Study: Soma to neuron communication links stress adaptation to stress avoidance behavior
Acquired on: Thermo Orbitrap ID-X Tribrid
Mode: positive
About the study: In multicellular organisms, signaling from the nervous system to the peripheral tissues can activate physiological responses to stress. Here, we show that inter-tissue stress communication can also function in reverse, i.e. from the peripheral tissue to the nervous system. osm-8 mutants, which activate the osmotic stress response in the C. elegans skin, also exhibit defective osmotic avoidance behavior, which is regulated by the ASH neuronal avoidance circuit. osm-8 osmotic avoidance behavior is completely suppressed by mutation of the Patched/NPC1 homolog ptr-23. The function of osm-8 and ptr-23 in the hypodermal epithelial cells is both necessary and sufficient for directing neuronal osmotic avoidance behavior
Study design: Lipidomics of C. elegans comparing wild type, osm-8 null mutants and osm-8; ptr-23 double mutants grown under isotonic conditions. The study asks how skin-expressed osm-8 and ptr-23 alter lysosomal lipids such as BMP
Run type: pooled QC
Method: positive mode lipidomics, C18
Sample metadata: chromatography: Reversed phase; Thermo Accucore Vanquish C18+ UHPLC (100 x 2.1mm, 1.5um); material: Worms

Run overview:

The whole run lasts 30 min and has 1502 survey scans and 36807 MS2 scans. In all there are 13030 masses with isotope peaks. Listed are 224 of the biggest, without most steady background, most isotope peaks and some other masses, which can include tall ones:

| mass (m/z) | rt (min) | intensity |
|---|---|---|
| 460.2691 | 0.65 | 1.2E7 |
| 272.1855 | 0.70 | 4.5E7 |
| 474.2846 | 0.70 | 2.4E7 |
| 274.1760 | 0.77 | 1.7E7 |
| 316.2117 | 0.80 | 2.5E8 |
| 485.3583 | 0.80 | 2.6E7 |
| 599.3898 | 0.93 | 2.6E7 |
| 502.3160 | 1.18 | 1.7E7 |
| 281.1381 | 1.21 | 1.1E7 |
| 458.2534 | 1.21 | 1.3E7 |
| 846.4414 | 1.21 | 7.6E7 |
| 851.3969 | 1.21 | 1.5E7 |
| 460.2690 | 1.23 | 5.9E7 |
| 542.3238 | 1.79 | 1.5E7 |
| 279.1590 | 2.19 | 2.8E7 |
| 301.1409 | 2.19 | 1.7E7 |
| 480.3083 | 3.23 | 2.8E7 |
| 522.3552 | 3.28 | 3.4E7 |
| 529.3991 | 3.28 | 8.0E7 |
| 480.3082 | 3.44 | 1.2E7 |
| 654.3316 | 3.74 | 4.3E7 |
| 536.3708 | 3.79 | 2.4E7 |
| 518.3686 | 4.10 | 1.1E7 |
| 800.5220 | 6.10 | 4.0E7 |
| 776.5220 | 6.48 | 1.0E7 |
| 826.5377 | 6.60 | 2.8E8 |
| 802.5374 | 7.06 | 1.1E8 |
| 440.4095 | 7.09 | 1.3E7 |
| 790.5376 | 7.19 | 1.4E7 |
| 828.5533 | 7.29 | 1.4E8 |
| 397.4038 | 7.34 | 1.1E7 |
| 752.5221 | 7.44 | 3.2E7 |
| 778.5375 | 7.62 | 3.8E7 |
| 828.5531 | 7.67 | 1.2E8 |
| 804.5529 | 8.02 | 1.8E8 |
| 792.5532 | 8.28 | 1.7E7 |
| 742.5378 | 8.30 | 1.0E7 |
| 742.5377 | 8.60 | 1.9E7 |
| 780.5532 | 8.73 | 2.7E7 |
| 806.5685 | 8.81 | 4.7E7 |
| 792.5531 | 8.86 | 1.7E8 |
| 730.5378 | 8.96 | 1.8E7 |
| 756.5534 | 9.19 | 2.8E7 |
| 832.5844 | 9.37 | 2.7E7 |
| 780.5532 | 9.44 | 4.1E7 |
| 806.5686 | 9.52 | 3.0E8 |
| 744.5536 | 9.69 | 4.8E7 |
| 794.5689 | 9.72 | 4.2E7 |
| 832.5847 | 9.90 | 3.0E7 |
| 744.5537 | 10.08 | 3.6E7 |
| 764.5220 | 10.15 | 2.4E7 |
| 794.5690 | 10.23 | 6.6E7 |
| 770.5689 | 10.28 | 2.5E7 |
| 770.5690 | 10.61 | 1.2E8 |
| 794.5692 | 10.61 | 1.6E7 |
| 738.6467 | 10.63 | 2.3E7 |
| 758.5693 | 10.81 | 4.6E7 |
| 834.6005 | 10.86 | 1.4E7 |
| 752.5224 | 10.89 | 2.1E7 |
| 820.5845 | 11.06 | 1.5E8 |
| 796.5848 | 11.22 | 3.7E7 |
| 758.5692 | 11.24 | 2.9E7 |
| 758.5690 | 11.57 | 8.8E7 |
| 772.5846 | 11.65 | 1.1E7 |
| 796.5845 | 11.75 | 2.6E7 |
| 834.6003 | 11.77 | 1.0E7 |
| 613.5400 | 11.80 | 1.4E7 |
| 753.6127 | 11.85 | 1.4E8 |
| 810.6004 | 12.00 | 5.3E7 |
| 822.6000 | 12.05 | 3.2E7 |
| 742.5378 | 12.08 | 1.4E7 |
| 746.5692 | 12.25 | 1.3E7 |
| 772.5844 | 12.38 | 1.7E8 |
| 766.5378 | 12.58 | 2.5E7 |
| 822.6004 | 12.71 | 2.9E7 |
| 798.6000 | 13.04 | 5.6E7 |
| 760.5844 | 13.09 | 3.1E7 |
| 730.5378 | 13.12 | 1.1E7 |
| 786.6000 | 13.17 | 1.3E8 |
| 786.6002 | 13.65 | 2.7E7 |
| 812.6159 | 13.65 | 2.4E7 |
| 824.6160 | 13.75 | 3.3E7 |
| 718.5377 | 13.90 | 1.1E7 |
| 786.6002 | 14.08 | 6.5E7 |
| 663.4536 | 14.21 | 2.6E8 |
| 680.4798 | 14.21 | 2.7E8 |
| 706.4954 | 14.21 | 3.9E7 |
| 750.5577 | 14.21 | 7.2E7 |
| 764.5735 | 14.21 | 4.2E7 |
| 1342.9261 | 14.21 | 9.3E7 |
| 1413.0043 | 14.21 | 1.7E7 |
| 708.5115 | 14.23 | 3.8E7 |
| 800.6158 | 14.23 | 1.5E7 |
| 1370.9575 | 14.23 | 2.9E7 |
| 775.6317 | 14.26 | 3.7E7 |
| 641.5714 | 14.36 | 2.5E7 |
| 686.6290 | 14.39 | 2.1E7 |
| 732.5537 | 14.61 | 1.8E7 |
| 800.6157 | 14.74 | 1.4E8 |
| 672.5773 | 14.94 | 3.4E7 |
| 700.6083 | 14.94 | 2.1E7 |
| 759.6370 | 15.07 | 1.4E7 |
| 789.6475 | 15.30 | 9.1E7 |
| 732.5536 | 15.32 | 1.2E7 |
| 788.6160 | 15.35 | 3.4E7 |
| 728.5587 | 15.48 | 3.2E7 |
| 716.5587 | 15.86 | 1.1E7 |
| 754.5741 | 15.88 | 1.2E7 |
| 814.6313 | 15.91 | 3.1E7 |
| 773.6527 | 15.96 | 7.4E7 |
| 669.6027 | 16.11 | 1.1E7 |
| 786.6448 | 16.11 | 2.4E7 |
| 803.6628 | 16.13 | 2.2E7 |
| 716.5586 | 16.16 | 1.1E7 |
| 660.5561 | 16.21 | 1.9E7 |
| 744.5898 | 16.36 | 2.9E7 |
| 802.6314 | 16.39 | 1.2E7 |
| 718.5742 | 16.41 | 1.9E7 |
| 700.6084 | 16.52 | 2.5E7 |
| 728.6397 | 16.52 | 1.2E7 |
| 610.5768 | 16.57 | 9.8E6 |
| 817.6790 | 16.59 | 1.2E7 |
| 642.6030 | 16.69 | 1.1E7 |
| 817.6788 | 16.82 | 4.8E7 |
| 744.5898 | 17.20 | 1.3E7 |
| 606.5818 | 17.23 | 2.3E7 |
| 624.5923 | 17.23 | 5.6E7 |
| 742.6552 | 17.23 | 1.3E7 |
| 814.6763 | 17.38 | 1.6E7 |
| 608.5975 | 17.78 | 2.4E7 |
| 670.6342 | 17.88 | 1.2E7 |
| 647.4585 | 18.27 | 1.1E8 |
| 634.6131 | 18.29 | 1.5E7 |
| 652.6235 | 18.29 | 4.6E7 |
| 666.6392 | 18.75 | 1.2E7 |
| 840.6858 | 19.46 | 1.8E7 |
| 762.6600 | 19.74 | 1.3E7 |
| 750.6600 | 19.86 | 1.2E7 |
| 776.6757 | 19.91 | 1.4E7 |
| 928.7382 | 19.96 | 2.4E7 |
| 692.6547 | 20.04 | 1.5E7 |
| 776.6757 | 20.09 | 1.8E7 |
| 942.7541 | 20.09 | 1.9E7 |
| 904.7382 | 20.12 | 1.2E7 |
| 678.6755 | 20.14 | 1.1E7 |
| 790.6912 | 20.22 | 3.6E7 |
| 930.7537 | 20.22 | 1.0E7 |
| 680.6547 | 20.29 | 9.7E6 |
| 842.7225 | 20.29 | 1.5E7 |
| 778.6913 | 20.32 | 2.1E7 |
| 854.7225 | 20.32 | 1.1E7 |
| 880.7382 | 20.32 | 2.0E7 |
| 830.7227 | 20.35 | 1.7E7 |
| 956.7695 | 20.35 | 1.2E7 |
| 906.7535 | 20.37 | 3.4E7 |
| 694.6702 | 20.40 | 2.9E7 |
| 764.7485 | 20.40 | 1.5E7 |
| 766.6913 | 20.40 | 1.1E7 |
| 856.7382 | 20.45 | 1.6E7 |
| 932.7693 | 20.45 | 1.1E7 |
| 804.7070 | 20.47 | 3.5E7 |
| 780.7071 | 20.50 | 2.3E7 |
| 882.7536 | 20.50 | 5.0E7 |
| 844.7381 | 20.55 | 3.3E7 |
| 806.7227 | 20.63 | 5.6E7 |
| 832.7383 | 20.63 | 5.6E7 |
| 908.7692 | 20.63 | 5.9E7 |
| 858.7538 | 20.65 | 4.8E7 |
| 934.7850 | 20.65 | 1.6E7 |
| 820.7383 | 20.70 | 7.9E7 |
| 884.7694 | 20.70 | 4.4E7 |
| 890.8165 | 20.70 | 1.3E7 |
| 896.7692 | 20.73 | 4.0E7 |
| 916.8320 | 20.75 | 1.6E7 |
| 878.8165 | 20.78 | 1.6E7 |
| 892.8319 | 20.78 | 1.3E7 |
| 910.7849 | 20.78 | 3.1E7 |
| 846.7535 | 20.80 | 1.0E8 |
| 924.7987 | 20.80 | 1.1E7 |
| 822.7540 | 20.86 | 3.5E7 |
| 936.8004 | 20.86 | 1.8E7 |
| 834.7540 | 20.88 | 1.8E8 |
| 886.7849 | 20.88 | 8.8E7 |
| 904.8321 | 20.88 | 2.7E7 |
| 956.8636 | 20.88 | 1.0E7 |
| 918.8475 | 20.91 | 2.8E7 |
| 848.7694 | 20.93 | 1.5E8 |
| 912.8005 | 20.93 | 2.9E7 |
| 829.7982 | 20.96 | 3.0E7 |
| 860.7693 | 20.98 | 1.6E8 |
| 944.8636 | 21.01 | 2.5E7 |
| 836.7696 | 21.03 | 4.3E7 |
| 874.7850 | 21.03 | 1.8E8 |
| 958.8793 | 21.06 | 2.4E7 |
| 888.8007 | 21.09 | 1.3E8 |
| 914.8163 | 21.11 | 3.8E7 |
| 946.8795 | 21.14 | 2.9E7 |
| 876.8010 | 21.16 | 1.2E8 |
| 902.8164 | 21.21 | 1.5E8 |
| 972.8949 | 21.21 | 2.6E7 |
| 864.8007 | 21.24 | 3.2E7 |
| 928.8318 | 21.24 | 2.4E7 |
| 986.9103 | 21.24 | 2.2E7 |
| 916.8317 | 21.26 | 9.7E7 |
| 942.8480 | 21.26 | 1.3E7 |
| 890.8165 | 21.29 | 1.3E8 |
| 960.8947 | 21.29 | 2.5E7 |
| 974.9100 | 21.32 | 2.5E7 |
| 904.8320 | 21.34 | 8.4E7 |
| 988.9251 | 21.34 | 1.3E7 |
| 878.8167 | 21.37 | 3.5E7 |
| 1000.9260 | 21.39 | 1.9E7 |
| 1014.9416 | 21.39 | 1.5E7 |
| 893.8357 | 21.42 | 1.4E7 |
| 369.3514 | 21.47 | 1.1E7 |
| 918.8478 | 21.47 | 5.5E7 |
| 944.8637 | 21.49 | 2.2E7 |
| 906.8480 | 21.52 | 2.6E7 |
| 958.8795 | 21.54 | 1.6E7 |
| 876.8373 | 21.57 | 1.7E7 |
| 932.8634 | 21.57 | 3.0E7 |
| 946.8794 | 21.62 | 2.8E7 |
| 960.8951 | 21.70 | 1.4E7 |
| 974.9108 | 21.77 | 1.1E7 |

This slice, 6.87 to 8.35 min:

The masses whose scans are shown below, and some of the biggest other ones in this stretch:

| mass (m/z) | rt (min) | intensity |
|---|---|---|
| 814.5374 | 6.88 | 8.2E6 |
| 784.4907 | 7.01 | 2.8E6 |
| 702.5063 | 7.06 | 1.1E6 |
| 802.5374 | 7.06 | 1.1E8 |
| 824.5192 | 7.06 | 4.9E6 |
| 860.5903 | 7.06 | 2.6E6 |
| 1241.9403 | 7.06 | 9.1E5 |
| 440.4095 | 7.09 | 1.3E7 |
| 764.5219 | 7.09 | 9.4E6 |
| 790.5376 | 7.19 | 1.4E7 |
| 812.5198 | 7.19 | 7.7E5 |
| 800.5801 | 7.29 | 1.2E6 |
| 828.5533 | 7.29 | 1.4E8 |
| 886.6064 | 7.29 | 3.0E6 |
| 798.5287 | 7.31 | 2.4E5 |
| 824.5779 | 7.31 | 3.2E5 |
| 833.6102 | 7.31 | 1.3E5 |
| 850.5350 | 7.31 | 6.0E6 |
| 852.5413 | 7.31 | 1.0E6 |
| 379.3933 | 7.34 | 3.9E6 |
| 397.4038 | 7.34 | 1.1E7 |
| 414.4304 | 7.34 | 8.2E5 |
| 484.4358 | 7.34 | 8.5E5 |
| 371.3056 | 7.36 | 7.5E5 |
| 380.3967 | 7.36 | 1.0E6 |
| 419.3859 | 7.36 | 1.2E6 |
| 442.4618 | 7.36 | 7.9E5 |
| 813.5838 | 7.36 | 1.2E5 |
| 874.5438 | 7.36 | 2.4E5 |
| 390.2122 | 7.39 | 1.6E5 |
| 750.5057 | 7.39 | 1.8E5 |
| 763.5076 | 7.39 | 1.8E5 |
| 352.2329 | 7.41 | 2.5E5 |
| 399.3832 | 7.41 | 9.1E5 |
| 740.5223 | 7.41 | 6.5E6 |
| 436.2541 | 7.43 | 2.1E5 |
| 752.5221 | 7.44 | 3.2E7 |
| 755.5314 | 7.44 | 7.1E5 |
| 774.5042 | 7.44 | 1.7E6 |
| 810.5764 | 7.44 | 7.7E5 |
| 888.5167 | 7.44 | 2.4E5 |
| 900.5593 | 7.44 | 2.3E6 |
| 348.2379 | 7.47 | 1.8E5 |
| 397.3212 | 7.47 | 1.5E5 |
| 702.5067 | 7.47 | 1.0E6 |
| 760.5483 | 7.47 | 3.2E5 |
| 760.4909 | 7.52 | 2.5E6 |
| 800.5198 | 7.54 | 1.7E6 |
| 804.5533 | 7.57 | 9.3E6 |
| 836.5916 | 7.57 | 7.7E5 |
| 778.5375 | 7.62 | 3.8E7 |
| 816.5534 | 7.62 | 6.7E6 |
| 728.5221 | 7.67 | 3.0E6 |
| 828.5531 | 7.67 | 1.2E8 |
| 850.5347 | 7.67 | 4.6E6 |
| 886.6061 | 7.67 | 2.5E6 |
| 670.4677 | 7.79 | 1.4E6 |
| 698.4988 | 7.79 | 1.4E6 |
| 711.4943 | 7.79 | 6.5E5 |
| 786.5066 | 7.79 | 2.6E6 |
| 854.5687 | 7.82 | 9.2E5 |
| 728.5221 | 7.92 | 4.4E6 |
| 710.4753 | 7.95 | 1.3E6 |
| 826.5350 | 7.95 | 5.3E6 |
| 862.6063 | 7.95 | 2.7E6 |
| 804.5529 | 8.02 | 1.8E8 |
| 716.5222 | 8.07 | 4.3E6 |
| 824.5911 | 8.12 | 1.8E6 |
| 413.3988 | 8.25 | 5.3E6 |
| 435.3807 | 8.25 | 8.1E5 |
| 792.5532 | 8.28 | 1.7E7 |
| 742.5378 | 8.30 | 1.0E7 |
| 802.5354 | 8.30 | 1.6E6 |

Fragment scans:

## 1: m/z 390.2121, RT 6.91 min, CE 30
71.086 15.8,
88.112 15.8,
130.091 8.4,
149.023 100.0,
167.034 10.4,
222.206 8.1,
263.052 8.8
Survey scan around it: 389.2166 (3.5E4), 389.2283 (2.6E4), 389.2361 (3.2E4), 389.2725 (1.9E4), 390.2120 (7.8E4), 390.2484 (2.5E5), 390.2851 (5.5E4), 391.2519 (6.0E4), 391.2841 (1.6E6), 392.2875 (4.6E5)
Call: Fragments with one fitting formula: 88.112 C5H14N+, 71.086 C5H11+. Formula: undetermined. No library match. The spectrum may be mixed.

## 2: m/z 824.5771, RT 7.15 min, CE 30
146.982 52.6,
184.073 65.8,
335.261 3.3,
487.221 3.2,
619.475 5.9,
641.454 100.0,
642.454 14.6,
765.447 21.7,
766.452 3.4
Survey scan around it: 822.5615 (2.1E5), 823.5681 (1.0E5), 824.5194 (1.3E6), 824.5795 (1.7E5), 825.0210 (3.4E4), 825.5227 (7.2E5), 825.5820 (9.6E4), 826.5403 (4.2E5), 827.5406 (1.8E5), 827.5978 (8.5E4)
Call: Probably PC 38:5;O, C46H82NO9P, as [M+H]+. A better scan would help confirm this. Confidence 0.76. The spectrum may be mixed.
Peak formulas, by exact mass: m/z 184.073 C5H15NO4P+; m/z 641.454 C36H66O7P+

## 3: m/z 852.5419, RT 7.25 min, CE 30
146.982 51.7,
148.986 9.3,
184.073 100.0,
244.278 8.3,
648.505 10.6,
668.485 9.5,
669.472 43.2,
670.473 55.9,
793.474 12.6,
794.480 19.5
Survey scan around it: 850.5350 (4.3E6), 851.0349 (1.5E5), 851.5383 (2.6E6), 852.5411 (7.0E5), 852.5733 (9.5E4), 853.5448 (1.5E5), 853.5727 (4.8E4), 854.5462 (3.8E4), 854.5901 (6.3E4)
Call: Tentative composition C48H78NNaO8P+. The selected precursor is its M+2 isotope peak. Confidence 0.77.

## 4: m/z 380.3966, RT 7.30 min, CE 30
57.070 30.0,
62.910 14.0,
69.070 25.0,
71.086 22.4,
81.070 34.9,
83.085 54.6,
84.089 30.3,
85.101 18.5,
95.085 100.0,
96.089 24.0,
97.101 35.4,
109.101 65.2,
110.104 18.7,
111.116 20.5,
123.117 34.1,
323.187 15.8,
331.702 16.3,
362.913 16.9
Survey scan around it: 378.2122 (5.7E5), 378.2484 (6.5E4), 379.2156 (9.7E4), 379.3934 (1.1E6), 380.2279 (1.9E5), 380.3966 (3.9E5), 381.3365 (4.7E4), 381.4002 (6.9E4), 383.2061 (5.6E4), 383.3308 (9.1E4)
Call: Ion formula C26H51O+; adduct and structure open. The selected precursor is its M+1 isotope peak. Confidence 0.93.

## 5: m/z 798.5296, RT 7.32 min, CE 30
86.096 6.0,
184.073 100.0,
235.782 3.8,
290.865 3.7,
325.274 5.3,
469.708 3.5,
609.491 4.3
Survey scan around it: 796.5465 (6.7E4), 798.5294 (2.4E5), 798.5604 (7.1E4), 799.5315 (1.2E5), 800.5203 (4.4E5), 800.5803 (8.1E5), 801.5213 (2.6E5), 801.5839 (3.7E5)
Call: Ion formula C43H77NO10P+; adduct and structure open. Confidence 0.91. Class: Glycerophospholipids.
Peak formulas, by exact mass: m/z 184.073 C5H15NO4P+; m/z 325.274 C20H37O3+

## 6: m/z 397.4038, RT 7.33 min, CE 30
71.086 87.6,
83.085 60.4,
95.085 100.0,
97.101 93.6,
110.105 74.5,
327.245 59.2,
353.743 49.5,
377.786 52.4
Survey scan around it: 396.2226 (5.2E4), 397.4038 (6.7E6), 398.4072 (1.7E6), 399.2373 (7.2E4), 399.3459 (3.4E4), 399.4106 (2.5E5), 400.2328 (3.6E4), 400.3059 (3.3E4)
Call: Ion formula C26H53O2+; adduct and structure open. Confidence 0.99.
Peak formulas, by exact mass: m/z 71.086 C5H11+; m/z 83.085 C6H11+; m/z 95.085 C7H11+; m/z 97.101 C7H13+

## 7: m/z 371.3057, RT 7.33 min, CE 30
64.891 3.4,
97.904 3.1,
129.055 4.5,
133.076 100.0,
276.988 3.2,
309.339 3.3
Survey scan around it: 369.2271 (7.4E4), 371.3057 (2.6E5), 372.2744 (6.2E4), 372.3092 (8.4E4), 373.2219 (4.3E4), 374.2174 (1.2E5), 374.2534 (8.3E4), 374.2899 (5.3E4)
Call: Tentative composition C24H39N2O+. A better scan would help confirm this. Confidence 0.77.
Peak formulas, by exact mass: m/z 133.076 C8H9N2+

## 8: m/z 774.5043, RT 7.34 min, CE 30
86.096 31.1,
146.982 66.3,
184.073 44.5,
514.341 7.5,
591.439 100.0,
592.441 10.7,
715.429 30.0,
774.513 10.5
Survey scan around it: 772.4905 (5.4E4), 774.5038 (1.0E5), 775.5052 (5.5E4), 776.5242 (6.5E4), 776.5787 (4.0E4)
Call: C42H74NNaO8P+; most likely C42H74NO8P as [M+Na]+. No structure assigned. Confidence 0.96.
Peak formulas, by exact mass: m/z 86.096 C5H12N+; m/z 146.982 C2H5NaO4P+; m/z 514.341 C29H50NNaO3P+; m/z 591.439 C39H59O4+; m/z 715.429 C39H65NaO8P+ loss of C3H9N

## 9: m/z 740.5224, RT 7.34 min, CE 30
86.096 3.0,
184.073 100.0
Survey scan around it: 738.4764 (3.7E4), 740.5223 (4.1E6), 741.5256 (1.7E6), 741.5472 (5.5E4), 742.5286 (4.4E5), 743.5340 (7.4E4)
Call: Tentative composition C41H75NO8P+.
Peak formulas, by exact mass: m/z 184.073 C5H15NO4P+

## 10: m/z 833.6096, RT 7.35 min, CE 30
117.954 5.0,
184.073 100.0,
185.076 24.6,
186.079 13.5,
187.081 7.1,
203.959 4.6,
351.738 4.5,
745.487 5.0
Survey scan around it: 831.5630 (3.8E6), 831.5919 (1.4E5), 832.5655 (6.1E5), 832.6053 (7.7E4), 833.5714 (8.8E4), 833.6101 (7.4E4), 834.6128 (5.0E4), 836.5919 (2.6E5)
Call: Tentatively the lipid PS 39:1 (C45H86NO10P, [M+H]+). The selected precursor is its M+1 isotope peak. Confidence 0.67. The spectrum may be mixed.

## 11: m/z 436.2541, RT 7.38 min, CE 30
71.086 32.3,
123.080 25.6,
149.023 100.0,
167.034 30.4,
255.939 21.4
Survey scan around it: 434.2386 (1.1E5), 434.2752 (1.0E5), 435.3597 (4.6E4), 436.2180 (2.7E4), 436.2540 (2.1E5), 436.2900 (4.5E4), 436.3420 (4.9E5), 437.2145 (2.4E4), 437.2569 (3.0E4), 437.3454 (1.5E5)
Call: Fragments with one fitting formula: 123.080 C8H11O+, 71.086 C5H11+. Formula: undetermined. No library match. The spectrum may be mixed.

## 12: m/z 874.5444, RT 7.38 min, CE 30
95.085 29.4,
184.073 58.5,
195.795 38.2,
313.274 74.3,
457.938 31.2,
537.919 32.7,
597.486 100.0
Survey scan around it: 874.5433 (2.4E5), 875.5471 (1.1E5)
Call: Tentative composition C45H81NO13P+. Confidence 0.61.
Peak formulas, by exact mass: m/z 95.085 C7H11+; m/z 184.073 C5H15NO4P+; m/z 597.486 C39H65O4+

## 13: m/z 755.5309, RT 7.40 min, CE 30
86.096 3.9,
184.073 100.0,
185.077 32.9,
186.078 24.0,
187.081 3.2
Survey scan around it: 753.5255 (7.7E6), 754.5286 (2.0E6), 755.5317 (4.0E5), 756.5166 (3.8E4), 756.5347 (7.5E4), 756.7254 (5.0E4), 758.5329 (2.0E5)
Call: Tentative composition C41H76N2O8P+. Another ion of the same compound would help confirm this. Confidence 0.65.
Peak formulas, by exact mass: m/z 184.073 C5H15NO4P+

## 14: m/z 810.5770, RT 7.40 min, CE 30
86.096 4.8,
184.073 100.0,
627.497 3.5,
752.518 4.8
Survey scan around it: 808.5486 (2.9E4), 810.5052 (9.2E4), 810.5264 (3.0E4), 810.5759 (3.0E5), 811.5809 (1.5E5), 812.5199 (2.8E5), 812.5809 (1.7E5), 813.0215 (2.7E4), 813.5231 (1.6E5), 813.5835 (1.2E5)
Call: Tentative composition C42H83NO11P+. The selected precursor is its M+2 isotope peak. Confidence 0.68.

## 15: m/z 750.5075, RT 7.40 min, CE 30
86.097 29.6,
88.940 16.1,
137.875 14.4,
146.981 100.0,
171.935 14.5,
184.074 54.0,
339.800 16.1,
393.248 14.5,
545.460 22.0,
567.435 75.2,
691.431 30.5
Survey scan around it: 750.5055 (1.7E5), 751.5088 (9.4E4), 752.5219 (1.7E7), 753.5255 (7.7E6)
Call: C40H74NNaO8P+; most likely C40H74NO8P as [M+Na]+. No structure assigned.

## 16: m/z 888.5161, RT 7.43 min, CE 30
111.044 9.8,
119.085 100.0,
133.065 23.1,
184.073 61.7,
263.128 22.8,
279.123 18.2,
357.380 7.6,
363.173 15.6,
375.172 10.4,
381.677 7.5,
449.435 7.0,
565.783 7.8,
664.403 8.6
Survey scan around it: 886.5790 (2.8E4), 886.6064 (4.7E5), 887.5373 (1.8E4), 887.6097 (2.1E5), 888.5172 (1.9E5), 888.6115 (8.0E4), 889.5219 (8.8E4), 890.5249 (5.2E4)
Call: Fragments with one fitting formula: 119.085 C9H11+, 111.044 C6H7O2+. Formula: undetermined. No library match.

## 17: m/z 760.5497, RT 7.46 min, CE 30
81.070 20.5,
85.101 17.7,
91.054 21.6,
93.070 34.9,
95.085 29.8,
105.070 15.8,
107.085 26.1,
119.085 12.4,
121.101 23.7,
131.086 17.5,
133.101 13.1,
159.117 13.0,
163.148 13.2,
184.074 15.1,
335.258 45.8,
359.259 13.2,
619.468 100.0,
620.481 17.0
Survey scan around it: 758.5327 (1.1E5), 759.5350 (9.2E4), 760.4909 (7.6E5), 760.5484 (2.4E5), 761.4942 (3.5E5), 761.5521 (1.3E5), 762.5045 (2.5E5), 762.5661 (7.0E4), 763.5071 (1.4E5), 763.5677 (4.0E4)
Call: Fragments with one fitting formula: 163.148 C12H19+, 131.086 C10H11+, 121.101 C9H13+, 119.085 C9H11+, 107.085 C8H11+, 105.070 C8H9+, 95.085 C7H11+, 93.070 C7H9+, 91.054 C7H7+, 85.101 C6H13+, 81.070 C6H9+. Formula: undetermined. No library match. The spectrum may be mixed.

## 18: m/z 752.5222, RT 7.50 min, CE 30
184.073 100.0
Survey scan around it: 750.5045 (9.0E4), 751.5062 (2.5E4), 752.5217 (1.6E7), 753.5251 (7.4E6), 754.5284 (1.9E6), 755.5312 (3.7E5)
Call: Appears at about the same time as scan 8, and together they fit one molecule, C42H74NO8P, as [M+Na]+ there and [M+H]+ here. [M+H]+ of PC 34:5, C42H74NO8P. Confidence 0.99.
Peak formulas, by exact mass: m/z 184.073 C5H15NO4P+

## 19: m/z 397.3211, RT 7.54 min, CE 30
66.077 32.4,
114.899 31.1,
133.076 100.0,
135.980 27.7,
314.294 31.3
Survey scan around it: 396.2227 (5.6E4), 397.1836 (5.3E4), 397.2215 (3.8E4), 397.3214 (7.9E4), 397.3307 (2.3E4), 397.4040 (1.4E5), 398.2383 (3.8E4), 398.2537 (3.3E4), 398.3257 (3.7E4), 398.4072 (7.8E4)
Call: Tentative composition C26H41N2O+. A better scan would help confirm this. The spectrum may be mixed.

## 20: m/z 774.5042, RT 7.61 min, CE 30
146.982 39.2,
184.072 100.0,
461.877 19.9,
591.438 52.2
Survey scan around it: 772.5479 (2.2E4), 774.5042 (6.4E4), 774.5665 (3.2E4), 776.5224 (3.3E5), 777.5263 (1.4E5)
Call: Comes out with scan 18, and together they fit one molecule, C42H74NO8P, as [M+H]+ there and [M+Na]+ here. That would make the ion C42H74NNaO8P+.
Peak formulas, by exact mass: m/z 146.982 C2H5NaO4P+

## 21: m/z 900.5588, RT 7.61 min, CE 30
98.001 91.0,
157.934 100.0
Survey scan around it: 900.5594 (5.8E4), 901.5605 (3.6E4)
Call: Tentative composition C47H83NO13P+. A better scan would help confirm this. Much of the strong signal is not assigned to this ion.

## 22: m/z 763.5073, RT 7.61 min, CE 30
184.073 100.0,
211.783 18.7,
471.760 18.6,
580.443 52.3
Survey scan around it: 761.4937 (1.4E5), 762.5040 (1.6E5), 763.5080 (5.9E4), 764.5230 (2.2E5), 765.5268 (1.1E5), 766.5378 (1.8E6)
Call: Tentative composition C41H74NNaO8P+. Confidence 0.89. Class: Glycerophospholipids. The selected precursor is its M+1 isotope peak.

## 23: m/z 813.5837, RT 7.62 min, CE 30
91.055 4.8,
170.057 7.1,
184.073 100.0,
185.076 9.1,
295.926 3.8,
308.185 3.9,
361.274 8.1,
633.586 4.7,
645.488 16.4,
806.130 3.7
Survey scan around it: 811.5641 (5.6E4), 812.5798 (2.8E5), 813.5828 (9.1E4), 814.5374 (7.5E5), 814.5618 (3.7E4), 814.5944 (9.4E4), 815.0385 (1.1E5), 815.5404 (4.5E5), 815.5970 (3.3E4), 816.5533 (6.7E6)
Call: Tentative composition C45H83NO9P+.

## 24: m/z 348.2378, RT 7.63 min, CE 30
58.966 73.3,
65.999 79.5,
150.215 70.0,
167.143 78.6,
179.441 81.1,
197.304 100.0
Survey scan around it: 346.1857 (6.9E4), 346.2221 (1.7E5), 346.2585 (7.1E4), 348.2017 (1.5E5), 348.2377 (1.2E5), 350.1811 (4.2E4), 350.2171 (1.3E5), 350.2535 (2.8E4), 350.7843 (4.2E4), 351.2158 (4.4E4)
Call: Tentative composition C17H34NO6+. Another ion of the same compound would help confirm this. Much of the strong signal is not assigned to this ion. The spectrum may be mixed.

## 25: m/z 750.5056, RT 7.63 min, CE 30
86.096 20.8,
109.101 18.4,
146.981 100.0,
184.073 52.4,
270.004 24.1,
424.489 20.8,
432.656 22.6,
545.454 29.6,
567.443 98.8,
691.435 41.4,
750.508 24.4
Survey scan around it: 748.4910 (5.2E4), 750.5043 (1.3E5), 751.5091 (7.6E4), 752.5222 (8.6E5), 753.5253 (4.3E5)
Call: C40H74NNaO8P+; most likely C40H74NO8P as [M+Na]+. No structure assigned. Confidence 0.78.
Peak formulas, by exact mass: m/z 86.096 C5H12N+; m/z 109.101 C8H13+; m/z 146.981 C2H5NaO4P+; m/z 750.508 C40H74NNaO8P+ precursor

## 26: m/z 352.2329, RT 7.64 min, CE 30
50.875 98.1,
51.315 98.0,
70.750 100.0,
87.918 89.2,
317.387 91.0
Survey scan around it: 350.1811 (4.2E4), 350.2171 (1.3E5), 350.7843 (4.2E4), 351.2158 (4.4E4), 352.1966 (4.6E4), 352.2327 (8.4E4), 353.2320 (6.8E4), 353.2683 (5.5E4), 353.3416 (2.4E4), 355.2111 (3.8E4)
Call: Ion formula C16H34NO7+; adduct and structure open. Another ion of the same compound would help confirm this. Much of the strong signal is not assigned to this ion.

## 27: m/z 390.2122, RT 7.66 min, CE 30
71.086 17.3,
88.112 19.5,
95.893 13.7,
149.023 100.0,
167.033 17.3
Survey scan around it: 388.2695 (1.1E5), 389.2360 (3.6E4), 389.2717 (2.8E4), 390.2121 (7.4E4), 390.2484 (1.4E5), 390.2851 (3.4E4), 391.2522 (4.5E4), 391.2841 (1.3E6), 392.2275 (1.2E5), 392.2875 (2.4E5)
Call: Fragments with one fitting formula: 88.112 C5H14N+, 71.086 C5H11+. Formula: undetermined. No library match. The spectrum may be mixed.

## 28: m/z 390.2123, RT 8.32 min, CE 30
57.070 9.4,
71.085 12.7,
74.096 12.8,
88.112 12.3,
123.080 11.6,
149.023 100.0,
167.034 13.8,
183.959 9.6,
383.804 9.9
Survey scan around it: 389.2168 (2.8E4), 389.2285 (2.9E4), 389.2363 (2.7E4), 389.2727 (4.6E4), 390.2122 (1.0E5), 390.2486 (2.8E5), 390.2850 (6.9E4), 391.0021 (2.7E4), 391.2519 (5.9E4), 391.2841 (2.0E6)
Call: Tentative composition C18H32NO8+. The call may need more than this one scan. Confidence 0.68. The spectrum may be mixed.
Peak formulas, by exact mass: m/z 57.070 C4H9+; m/z 71.085 C5H11+; m/z 123.080 C8H11O+; m/z 149.023 C8H5O3+; m/z 167.034 C8H7O4+

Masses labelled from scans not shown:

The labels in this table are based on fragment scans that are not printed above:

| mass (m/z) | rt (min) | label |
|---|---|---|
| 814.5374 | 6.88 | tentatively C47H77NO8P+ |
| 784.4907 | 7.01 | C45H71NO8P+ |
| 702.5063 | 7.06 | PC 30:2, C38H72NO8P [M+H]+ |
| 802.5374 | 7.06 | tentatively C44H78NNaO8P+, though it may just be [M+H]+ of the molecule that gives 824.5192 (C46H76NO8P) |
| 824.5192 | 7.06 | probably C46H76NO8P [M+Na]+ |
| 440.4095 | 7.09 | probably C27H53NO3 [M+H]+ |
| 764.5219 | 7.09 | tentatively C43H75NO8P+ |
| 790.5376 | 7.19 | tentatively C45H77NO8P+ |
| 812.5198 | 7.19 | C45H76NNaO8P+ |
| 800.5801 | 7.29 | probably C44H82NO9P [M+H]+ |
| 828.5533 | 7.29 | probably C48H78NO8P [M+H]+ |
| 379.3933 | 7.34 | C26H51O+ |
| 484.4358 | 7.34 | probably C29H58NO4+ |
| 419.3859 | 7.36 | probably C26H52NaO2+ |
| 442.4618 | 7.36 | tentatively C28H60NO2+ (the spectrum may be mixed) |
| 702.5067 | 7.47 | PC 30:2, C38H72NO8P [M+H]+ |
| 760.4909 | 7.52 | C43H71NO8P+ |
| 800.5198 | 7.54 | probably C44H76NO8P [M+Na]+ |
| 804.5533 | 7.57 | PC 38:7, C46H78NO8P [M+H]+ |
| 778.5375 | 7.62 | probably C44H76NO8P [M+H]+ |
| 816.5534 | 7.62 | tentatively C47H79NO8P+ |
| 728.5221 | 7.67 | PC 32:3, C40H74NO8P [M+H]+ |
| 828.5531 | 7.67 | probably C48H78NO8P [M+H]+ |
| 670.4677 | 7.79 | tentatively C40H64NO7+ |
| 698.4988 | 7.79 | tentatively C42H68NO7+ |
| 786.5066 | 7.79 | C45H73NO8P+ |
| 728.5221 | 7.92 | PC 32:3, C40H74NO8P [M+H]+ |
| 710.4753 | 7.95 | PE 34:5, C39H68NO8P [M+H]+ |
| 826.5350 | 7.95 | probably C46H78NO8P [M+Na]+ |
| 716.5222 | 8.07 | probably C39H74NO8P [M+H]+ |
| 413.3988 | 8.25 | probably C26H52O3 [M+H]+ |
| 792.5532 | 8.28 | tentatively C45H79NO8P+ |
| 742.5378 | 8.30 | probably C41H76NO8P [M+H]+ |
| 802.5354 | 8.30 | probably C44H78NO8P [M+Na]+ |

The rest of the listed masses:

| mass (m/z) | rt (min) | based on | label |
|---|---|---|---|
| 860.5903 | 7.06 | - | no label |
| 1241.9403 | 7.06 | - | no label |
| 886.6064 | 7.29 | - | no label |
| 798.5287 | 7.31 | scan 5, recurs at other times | C43H77NO10P+ (perhaps background, or a peak's tail) |
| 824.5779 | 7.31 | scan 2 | likely PC 38:5;O, C46H82NO9P [M+H]+ (the spectrum may be mixed) |
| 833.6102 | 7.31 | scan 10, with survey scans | probably an isotope peak of 832.6049 |
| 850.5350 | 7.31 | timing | probably [M+Na]+ of the molecule that gives 828.5533 (C48H78NO8P) |
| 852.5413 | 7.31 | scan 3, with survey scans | probably an isotope peak of 850.5350 |
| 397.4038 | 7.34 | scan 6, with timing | probably [M+H]+ of the molecule that gives 419.3859 (C26H52O2) |
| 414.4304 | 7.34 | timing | probably [M+NH4]+ of the molecule that gives 419.3859 (C26H52O2) |
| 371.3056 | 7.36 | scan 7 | tentatively C24H39N2O+ |
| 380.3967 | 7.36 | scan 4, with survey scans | probably an isotope peak of 379.3933 |
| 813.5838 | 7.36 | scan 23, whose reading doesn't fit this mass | no label |
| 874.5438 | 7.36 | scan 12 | tentatively C45H81NO13P+ |
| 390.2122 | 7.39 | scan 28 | tentatively C18H32NO8+ (the spectrum may be mixed) |
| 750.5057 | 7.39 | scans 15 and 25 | probably C40H74NO8P [M+Na]+ |
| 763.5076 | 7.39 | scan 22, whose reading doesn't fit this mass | no label |
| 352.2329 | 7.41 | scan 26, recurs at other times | probably C16H34NO7+ (the spectrum may be mixed) (perhaps background, or a peak's tail) |
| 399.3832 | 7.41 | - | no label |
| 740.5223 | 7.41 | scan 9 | tentatively C41H75NO8P+ |
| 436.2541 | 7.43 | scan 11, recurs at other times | no label (perhaps background, or a peak's tail) |
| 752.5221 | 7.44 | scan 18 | PC 34:5, C42H74NO8P [M+H]+ |
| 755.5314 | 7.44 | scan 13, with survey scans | probably an isotope peak of 752.5221, and not the ion that its scan alone suggests |
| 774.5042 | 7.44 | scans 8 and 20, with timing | probably [M+Na]+ of the molecule that gives 752.5221 (PC 34:5) |
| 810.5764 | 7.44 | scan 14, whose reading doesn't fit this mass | no label |
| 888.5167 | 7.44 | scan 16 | no label |
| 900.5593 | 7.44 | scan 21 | tentatively C47H83NO13P+ (the spectrum may be mixed) |
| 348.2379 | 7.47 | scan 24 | tentatively C17H34NO6+ (the spectrum may be mixed) |
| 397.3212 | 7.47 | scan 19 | tentatively C26H41N2O+ (the spectrum may be mixed) |
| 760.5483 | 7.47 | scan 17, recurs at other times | no label (perhaps background, or a peak's tail) |
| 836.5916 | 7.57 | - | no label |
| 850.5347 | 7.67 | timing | probably [M+Na]+ of the molecule that gives 828.5531 (C48H78NO8P) |
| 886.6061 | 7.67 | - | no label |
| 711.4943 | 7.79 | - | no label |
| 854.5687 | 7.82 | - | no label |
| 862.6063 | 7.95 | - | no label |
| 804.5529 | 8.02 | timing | probably [M+H]+ of the molecule that gives 826.5350 (C46H78NO8P) |
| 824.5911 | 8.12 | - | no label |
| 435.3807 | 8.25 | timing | probably [M+Na]+ of the molecule that gives 413.3988 (C26H52O3) |

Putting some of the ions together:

- At 7.29 min, 2 masses probably come from one molecule, C48H78NO8P: 828.5533 [M+H]+ and 850.5350 [M+Na]+.
- At 7.36 min, 3 masses probably come from one molecule, C26H52O2: 419.3859 [M+Na]+, 397.4038 [M+H]+ and 414.4304 [M+NH4]+.
- At 7.44 min, 2 masses probably come from one molecule, PC 34:5 (C42H74NO8P): 752.5221 [M+H]+ and 774.5042 [M+Na]+.
- At 7.67 min, 2 masses probably come from one molecule, C48H78NO8P: 828.5531 [M+H]+ and 850.5347 [M+Na]+.
- At 7.95 min, 2 masses probably come from one molecule, C46H78NO8P: 826.5350 [M+Na]+ and 804.5529 [M+H]+.
- At 8.25 min, 2 masses probably come from one molecule, C26H52O3: 413.3988 [M+H]+ and 435.3807 [M+Na]+.